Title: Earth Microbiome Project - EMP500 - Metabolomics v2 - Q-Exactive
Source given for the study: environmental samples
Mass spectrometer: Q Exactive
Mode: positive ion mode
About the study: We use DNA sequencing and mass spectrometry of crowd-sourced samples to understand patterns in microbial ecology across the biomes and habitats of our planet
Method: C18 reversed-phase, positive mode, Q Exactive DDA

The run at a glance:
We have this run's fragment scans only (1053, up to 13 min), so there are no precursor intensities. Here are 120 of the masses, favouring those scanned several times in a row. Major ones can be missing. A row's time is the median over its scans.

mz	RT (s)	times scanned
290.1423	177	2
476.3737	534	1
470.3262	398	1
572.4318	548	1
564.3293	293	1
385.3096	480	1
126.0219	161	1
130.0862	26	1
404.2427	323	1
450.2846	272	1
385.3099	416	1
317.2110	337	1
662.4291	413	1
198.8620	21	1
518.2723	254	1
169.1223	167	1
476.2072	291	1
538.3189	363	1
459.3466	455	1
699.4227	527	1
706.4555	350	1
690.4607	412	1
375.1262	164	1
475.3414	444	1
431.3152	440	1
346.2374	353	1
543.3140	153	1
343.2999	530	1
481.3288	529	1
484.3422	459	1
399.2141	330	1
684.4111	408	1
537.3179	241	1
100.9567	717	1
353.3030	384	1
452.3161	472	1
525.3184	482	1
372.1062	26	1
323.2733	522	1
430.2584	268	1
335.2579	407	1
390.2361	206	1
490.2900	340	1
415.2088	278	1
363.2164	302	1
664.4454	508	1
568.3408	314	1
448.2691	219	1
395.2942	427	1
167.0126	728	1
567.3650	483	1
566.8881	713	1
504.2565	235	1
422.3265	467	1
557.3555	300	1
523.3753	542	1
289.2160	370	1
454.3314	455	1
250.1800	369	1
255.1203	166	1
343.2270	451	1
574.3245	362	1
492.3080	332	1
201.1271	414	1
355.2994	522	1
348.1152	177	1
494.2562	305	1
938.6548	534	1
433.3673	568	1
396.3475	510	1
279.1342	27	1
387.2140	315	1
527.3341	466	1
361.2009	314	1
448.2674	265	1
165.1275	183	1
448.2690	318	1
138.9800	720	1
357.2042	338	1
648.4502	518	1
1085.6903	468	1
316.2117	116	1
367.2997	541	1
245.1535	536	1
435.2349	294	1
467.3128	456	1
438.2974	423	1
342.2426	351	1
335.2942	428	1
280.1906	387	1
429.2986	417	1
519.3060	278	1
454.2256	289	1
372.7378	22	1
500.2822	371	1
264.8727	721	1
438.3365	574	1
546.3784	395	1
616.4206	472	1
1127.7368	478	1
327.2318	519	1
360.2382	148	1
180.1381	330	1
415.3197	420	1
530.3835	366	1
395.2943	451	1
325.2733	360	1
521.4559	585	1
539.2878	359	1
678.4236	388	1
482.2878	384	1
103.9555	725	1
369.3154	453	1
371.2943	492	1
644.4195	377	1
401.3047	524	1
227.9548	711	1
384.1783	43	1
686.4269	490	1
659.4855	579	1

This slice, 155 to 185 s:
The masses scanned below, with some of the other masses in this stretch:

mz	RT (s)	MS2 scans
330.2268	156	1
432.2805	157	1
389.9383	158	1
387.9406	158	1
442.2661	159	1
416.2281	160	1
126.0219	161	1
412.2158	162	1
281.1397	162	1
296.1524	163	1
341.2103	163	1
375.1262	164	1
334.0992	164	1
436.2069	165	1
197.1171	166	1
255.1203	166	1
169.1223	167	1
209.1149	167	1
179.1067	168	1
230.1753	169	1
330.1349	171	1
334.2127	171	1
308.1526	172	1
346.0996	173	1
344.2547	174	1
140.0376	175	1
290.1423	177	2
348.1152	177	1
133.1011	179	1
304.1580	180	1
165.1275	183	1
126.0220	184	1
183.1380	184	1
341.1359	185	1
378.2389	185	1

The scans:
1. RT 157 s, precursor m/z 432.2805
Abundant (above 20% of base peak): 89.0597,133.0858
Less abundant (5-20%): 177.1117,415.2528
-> Likely Nonaethylene glycol, OCCOCCOCCOCCOCCOCCOCCOCCOCCO (C18H38O10, [M+NH4]+). Likely class: Organooxygen compounds.
Ranked candidates for C18H38O10 [M+NH4]+: Nonaethylene glycol, OCCOCCOCCOCCOCCOCCOCCOCCOCCO 0.88 | not listed 0.12
Peak assignments: 89.0597 C4H9O2+ (*CCOCCO) | 177.1117 C8H17O4+ (*CCOCCOCCOCCO) | 415.2528 C18H39O10+ loss of NH3

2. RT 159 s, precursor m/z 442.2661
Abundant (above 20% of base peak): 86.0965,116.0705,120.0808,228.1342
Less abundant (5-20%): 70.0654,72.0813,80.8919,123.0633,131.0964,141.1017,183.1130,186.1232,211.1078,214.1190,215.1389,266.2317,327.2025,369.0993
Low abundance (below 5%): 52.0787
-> Likely formula C20H35N5O6 ([M+H]+, ion C20H36N5O6+).
Ranked candidates for C20H35N5O6 [M+H]+: CC(C)CC(N)C(=O)NC(CC(N)=O)C(=O)NC(C(=O)N1CCCC1C(=O)O)C(C)C (in silico) 0.07 | CCC(C)C(N)C(=O)NC(CC(N)=O)C(=O)NC(C(=O)N1CCCC1C(=O)O)C(C)C (in silico) 0.04 | not listed 0.89
Peak assignments: 70.0654 C4H8N+ | 72.0813 C4H10N+ | 86.0965 C5H12N+ | 116.0705 C5H10NO2+ | 120.0808 C8H10N+ | 141.1017 C7H13N2O+ | 183.1130 C9H15N2O2+ | 186.1232 C8H16N3O2+ | 211.1078 C10H15N2O3+ | 214.1190 C9H16N3O3+ | 215.1389 C10H19N2O3+ | 228.1342 C10H18N3O3+ | 327.2025 C15H27N4O4+ loss of C5H9NO2

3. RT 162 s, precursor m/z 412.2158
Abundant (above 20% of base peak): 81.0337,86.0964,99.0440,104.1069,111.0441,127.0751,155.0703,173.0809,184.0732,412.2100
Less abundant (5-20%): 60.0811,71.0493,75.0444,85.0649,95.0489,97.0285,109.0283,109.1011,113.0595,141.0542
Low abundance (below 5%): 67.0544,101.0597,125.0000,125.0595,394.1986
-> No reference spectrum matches. Formula candidates: C21H34NO5S+ 0.40. By mass alone: 173.0809 C8H13O4+, 155.0703 C8H11O3+, 141.0542 C7H9O3+, 127.0751 C7H11O2+, 113.0595 C6H9O2+, 111.0441 C6H7O2+, 109.1011 C8H13+, 109.0283 C6H5O2+, 104.1069 C5H14NO+, 99.0440 C5H7O2+, 97.0285 C5H5O2+, 95.0489 C6H7O+, 86.0964 C5H12N+, 85.0649 C5H9O+, 81.0337 C5H5O+, 75.0444 C3H7O2+, 71.0493 C4H7O+, 60.0811 C3H10N+. Often a marker: 104.1069 (choline); isomers are possible.

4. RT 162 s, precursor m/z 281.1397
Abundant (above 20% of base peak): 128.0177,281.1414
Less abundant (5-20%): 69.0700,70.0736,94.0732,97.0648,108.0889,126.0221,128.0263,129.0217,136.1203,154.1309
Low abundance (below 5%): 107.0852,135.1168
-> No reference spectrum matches. Formula: undetermined. By mass alone: 97.0648 C6H9O+, 69.0700 C5H9+.

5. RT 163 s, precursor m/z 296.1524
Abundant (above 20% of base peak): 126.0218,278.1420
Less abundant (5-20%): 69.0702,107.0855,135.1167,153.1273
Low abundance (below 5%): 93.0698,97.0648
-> Likely formula C12H25NO5S ([M+H]+, ion C12H26NO5S+).
Peak assignments: 69.0702 C5H9+ | 93.0698 C7H9+ | 97.0648 C6H9O+ | 107.0855 C8H11+ | 126.0218 C2H8NO3S+ loss of C10H18O2 | 153.1273 C10H17O+ | 278.1420 C12H24NO4S+ loss of H2O

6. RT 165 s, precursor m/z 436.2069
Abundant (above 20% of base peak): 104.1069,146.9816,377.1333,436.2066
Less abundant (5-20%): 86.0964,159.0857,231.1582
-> Tentatively the lipid LPC 9:0;O (C17H36NO8P, [M+Na]+).
Peak assignments: 86.0964 C5H12N+ | 104.1069 C5H14NO+ | 146.9816 C2H5NaO4P+ | 231.1582 C12H23O4+ | 377.1333 C14H27NaO8P+ loss of C3H9N | 436.2066 C17H36NNaO8P+ (precursor)

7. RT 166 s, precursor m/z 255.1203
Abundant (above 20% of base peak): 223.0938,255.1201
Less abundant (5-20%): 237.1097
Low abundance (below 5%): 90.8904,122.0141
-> Tentative composition C11H20NaO5+.
Peak assignments: 223.0938 C10H16NaO4+ loss of CH4O | 237.1097 C11H18NaO4+ loss of H2O | 255.1201 C11H20NaO5+ (precursor)

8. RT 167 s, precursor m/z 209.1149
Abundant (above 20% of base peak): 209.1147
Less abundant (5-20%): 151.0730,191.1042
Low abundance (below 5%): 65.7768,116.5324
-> Tentative composition C10H18NaO3+.
Peak assignments: 151.0730 C7H12NaO2+ loss of C3H6O | 191.1042 C10H16NaO2+ loss of H2O | 209.1147 C10H18NaO3+ (precursor)

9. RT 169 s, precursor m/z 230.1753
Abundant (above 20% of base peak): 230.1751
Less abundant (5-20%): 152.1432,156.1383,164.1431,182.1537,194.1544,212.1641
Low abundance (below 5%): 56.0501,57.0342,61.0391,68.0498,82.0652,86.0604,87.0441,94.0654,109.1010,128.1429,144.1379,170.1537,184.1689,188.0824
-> Ion formula C12H24NO3+; adduct and structure open.
Ranked candidates: CCCCCCC(O)C1NC(CO)C(O)C1O as [M+H-H2O]+ 0.16 | 7-butyl-1,2,3,5,6,7,8,8a-octahydroindolizine-1,2,8-triol, CCCCC1CCN2CC(O)C(O)C2C1O as [M+H]+ 0.04 | CCCCCCC(=O)CNCC(O)C(O)CO as [M+H-H2O]+ (in silico) 0.03 | not listed 0.77
Peak assignments: 56.0501 C3H6N+ loss of C9H18O3 | 57.0342 C3H5O+ loss of C9H19NO2 | 68.0498 C4H6N+ loss of C8H18O3 | 82.0652 C5H8N+ loss of C7H16O3 | 86.0604 C4H8NO+ loss of C8H16O2 | 87.0441 C4H7O2+ loss of C8H17NO | 94.0654 C6H8N+ | 109.1010 C8H13+ loss of C4H11NO3 | 128.1429 C8H18N+ loss of C4H6O3 | 144.1379 C8H18NO+ loss of C4H6O2 | 152.1432 C10H18N+ loss of C2H6O3 | 156.1383 C9H18NO+ loss of C3H6O2 | 164.1431 C11H18N+ | 170.1537 C10H20NO+ loss of C2H4O2 | 182.1537 C11H20NO+ loss of CH4O2 | 184.1689 C11H22NO+ loss of CH2O2 | 194.1544 C12H20NO+ loss of 2 H2O | 212.1641 C12H22NO2+ loss of H2O | 230.1751 C12H24NO3+ (precursor)

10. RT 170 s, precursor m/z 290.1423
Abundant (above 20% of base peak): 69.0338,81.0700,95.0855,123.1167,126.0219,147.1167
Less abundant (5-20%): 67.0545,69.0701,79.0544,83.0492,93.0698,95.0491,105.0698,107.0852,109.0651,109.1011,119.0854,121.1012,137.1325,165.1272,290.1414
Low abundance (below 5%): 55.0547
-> Likely formula C13H23NO4S ([M+H]+, ion C13H24NO4S+).
Peak assignments: 55.0547 C4H7+ | 67.0545 C5H7+ | 69.0338 C4H5O+ | 69.0701 C5H9+ | 79.0544 C6H7+ | 81.0700 C6H9+ | 83.0492 C5H7O+ | 93.0698 C7H9+ loss of C6H15NO4S | 95.0491 C6H7O+ loss of C7H17NO3S | 95.0855 C7H11+ loss of C6H13NO4S | 105.0698 C8H9+ | 107.0852 C8H11+ loss of C5H13NO4S | 109.0651 C7H9O+ loss of C6H15NO3S | 109.1011 C8H13+ loss of C5H11NO4S | 119.0854 C9H11+ | 126.0219 C2H8NO3S+ loss of C11H16O | 137.1325 C10H17+ loss of C3H7NO4S | 147.1167 C11H15+ | 165.1272 C11H17O+ loss of C2H7NO3S | 290.1414 C13H24NO4S+ (precursor)

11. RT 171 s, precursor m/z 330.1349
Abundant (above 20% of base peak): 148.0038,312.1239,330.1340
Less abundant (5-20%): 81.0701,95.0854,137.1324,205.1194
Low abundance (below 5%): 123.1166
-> Likely formula C13H25NO5S ([M+Na]+, ion C13H25NNaO5S+).
Peak assignments: 81.0701 C6H9+ | 95.0854 C7H11+ | 137.1324 C10H17+ loss of C3H8NNaO5S | 205.1194 C11H18NaO2+ loss of C2H7NO3S | 312.1239 C13H23NNaO4S+ loss of H2O | 330.1340 C13H25NNaO5S+ (precursor)

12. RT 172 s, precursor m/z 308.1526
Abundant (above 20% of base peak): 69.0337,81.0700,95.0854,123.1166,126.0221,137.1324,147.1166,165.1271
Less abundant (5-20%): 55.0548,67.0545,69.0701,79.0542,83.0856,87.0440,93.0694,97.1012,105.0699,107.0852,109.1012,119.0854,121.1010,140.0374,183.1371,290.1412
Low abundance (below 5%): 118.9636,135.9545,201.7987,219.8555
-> Comes out with scan 11, and the two masses fit one molecule, C13H25NO5S, as [M+Na]+ there and [M+H]+ here. Tentatively the lipid FA 11:1;O amide of taurine (C13H25NO5S, [M+H]+).
Peak assignments: 55.0548 C4H7+ | 67.0545 C5H7+ | 69.0337 C4H5O+ | 69.0701 C5H9+ | 79.0542 C6H7+ | 81.0700 C6H9+ | 83.0856 C6H11+ | 87.0440 C4H7O2+ | 93.0694 C7H9+ | 95.0854 C7H11+ | 97.1012 C7H13+ | 105.0699 C8H9+ | 107.0852 C8H11+ | 109.1012 C8H13+ loss of C5H13NO5S | 119.0854 C9H11+ | 126.0221 C2H8NO3S+ loss of C11H18O2 | 137.1324 C10H17+ loss of C3H9NO5S | 140.0374 C3H10NO3S+ loss of C10H16O2 | 147.1166 C11H15+ | 165.1271 C11H17O+ | 183.1371 C11H19O2+ loss of C2H7NO3S | 290.1412 C13H24NO4S+ loss of H2O

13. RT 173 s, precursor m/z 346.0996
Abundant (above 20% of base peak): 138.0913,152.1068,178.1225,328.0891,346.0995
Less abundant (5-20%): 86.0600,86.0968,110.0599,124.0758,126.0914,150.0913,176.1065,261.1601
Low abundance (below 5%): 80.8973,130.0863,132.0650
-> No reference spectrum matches. Formula candidates: C21H17NO2P+ 0.52. The first would be C21H16NO2P as [M+H]+. Precursor loses H2O to 328.0891. By mass alone: 152.1068 C9H14NO+, 150.0913 C9H12NO+, 138.0913 C8H12NO+, 130.0863 C6H12NO2+, 126.0914 C7H12NO+, 124.0758 C7H10NO+, 110.0599 C6H8NO+, 86.0968 C5H12N+, 86.0600 C4H8NO+. Often a marker: 86.0968 (leucine or isoleucine immonium); isomers are possible.

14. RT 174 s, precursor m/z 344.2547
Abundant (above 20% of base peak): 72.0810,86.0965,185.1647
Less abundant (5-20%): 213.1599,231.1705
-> Likely formula C17H33N3O4 ([M+H]+, ion C17H34N3O4+). Likely class: Polypeptides.
Ranked candidates for C17H33N3O4 [M+H]+: Val-Ile-Ile, CCC(C)C(NC(=O)C(NC(=O)C(N)C(C)C)C(C)CC)C(=O)O 0.06 | Val-Ile-Leu, CCC(C)C(NC(=O)C(N)C(C)C)C(=O)NC(CC(C)C)C(=O)O 0.04 | Val-Leu-Ile, CCC(C)C(NC(=O)C(CC(C)C)NC(=O)C(N)C(C)C)C(=O)O 0.03 | not listed 0.87
Peak assignments: 72.0810 C4H10N+ | 86.0965 C5H12N+ | 185.1647 C10H21N2O+ loss of C7H13NO3 | 213.1599 C11H21N2O2+ loss of C6H13NO2 | 231.1705 C11H23N2O3+ loss of C6H11NO

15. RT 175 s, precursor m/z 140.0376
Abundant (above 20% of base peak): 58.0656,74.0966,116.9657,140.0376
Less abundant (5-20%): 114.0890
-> Ion formula C3H10NO3S+; adduct and structure open.

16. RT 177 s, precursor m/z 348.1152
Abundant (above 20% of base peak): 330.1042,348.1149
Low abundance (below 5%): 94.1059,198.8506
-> Tentative composition C17H16F2N3O3+. This scan alone may not settle the call.
Peak assignments: 330.1042 C17H14F2N3O2+ loss of H2O | 348.1149 C17H16F2N3O3+ (precursor)

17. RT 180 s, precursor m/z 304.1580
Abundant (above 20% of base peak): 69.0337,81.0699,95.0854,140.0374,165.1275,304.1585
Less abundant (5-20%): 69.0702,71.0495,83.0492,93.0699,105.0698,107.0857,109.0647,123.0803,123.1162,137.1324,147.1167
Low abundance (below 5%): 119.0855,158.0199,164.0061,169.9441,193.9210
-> Tentative composition C14H26NO4S+.
Peak assignments: 69.0337 C4H5O+ | 69.0702 C5H9+ | 71.0495 C4H7O+ | 81.0699 C6H9+ | 83.0492 C5H7O+ | 93.0699 C7H9+ | 95.0854 C7H11+ | 105.0698 C8H9+ | 107.0857 C8H11+ loss of C6H15NO4S | 109.0647 C7H9O+ loss of C7H17NO3S | 119.0855 C9H11+ | 123.0803 C8H11O+ loss of C6H15NO3S | 137.1324 C10H17+ loss of C4H9NO4S | 140.0374 C3H10NO3S+ loss of C11H16O | 147.1167 C11H15+ | 165.1275 C11H17O+ loss of C3H9NO3S | 304.1585 C14H26NO4S+ (precursor)

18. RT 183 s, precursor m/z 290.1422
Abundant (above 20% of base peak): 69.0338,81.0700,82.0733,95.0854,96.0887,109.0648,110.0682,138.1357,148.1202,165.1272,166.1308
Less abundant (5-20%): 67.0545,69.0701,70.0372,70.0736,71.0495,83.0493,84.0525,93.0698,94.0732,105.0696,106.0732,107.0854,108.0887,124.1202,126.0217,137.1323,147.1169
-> Likely formula C13H23NO4S ([M+H]+, ion C13H24NO4S+). This scan alone may not settle the call.
Peak assignments: 67.0545 C5H7+ | 69.0338 C4H5O+ | 69.0701 C5H9+ | 71.0495 C4H7O+ | 81.0700 C6H9+ | 83.0493 C5H7O+ | 93.0698 C7H9+ loss of C6H15NO4S | 95.0854 C7H11+ loss of C6H13NO4S | 105.0696 C8H9+ | 107.0854 C8H11+ loss of C5H13NO4S | 109.0648 C7H9O+ loss of C6H15NO3S | 126.0217 C2H8NO3S+ loss of C11H16O | 137.1323 C10H17+ loss of C3H7NO4S | 147.1169 C11H15+ | 165.1272 C11H17O+ loss of C2H7NO3S

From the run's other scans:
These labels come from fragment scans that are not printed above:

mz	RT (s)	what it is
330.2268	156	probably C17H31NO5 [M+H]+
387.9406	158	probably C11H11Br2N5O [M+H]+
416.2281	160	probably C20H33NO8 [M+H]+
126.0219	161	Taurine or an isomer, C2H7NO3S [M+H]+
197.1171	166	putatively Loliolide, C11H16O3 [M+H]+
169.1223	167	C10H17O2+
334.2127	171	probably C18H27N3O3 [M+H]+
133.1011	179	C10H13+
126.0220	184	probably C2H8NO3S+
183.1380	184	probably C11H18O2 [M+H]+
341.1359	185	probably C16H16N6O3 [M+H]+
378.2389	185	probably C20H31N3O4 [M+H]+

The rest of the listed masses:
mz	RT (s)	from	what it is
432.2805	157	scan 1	likely Nonaethylene glycol, C18H38O10 [M+NH4]+, usually a lab contaminant
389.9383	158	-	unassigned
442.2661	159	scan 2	probably C20H35N5O6 [M+H]+
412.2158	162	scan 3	unassigned
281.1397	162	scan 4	unassigned
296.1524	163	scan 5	probably C12H25NO5S [M+H]+
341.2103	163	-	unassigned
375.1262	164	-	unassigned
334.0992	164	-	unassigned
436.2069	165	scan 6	tentatively LPC 9:0;O, C17H36NO8P [M+Na]+
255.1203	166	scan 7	tentatively C11H20NaO5+
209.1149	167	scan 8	tentatively C10H18NaO3+
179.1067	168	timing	probably [M+H-H2O]+ of the molecule that gives 197.1171 (putatively Loliolide)
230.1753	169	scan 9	C12H24NO3+
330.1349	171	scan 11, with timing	probably [M+Na]+ of the molecule that gives 308.1526 (tentatively FA 11:1;O amide of taurine)
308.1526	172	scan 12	tentatively FA 11:1;O amide of taurine, C13H25NO5S [M+H]+
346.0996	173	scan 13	unassigned
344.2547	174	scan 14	probably C17H33N3O4 [M+H]+
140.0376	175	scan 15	probably C3H10NO3S+
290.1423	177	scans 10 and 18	probably C13H23NO4S [M+H]+
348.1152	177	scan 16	tentatively C17H16F2N3O3+
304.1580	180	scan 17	tentatively C14H26NO4S+
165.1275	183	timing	probably [M+H-H2O]+ of the molecule that gives 183.1380 (C11H18O2)

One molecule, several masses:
- At 166 s, 2 masses probably come from one molecule, putatively Loliolide (C11H16O3): 197.1171 [M+H]+ and 179.1067 [M+H-H2O]+.
- At 172 s, 2 masses probably come from one molecule, tentatively FA 11:1;O amide of taurine (C13H25NO5S): 308.1526 [M+H]+ and 330.1349 [M+Na]+.
- At 184 s, 2 masses probably come from one molecule, C11H18O2: 183.1380 [M+H]+ and 165.1275 [M+H-H2O]+.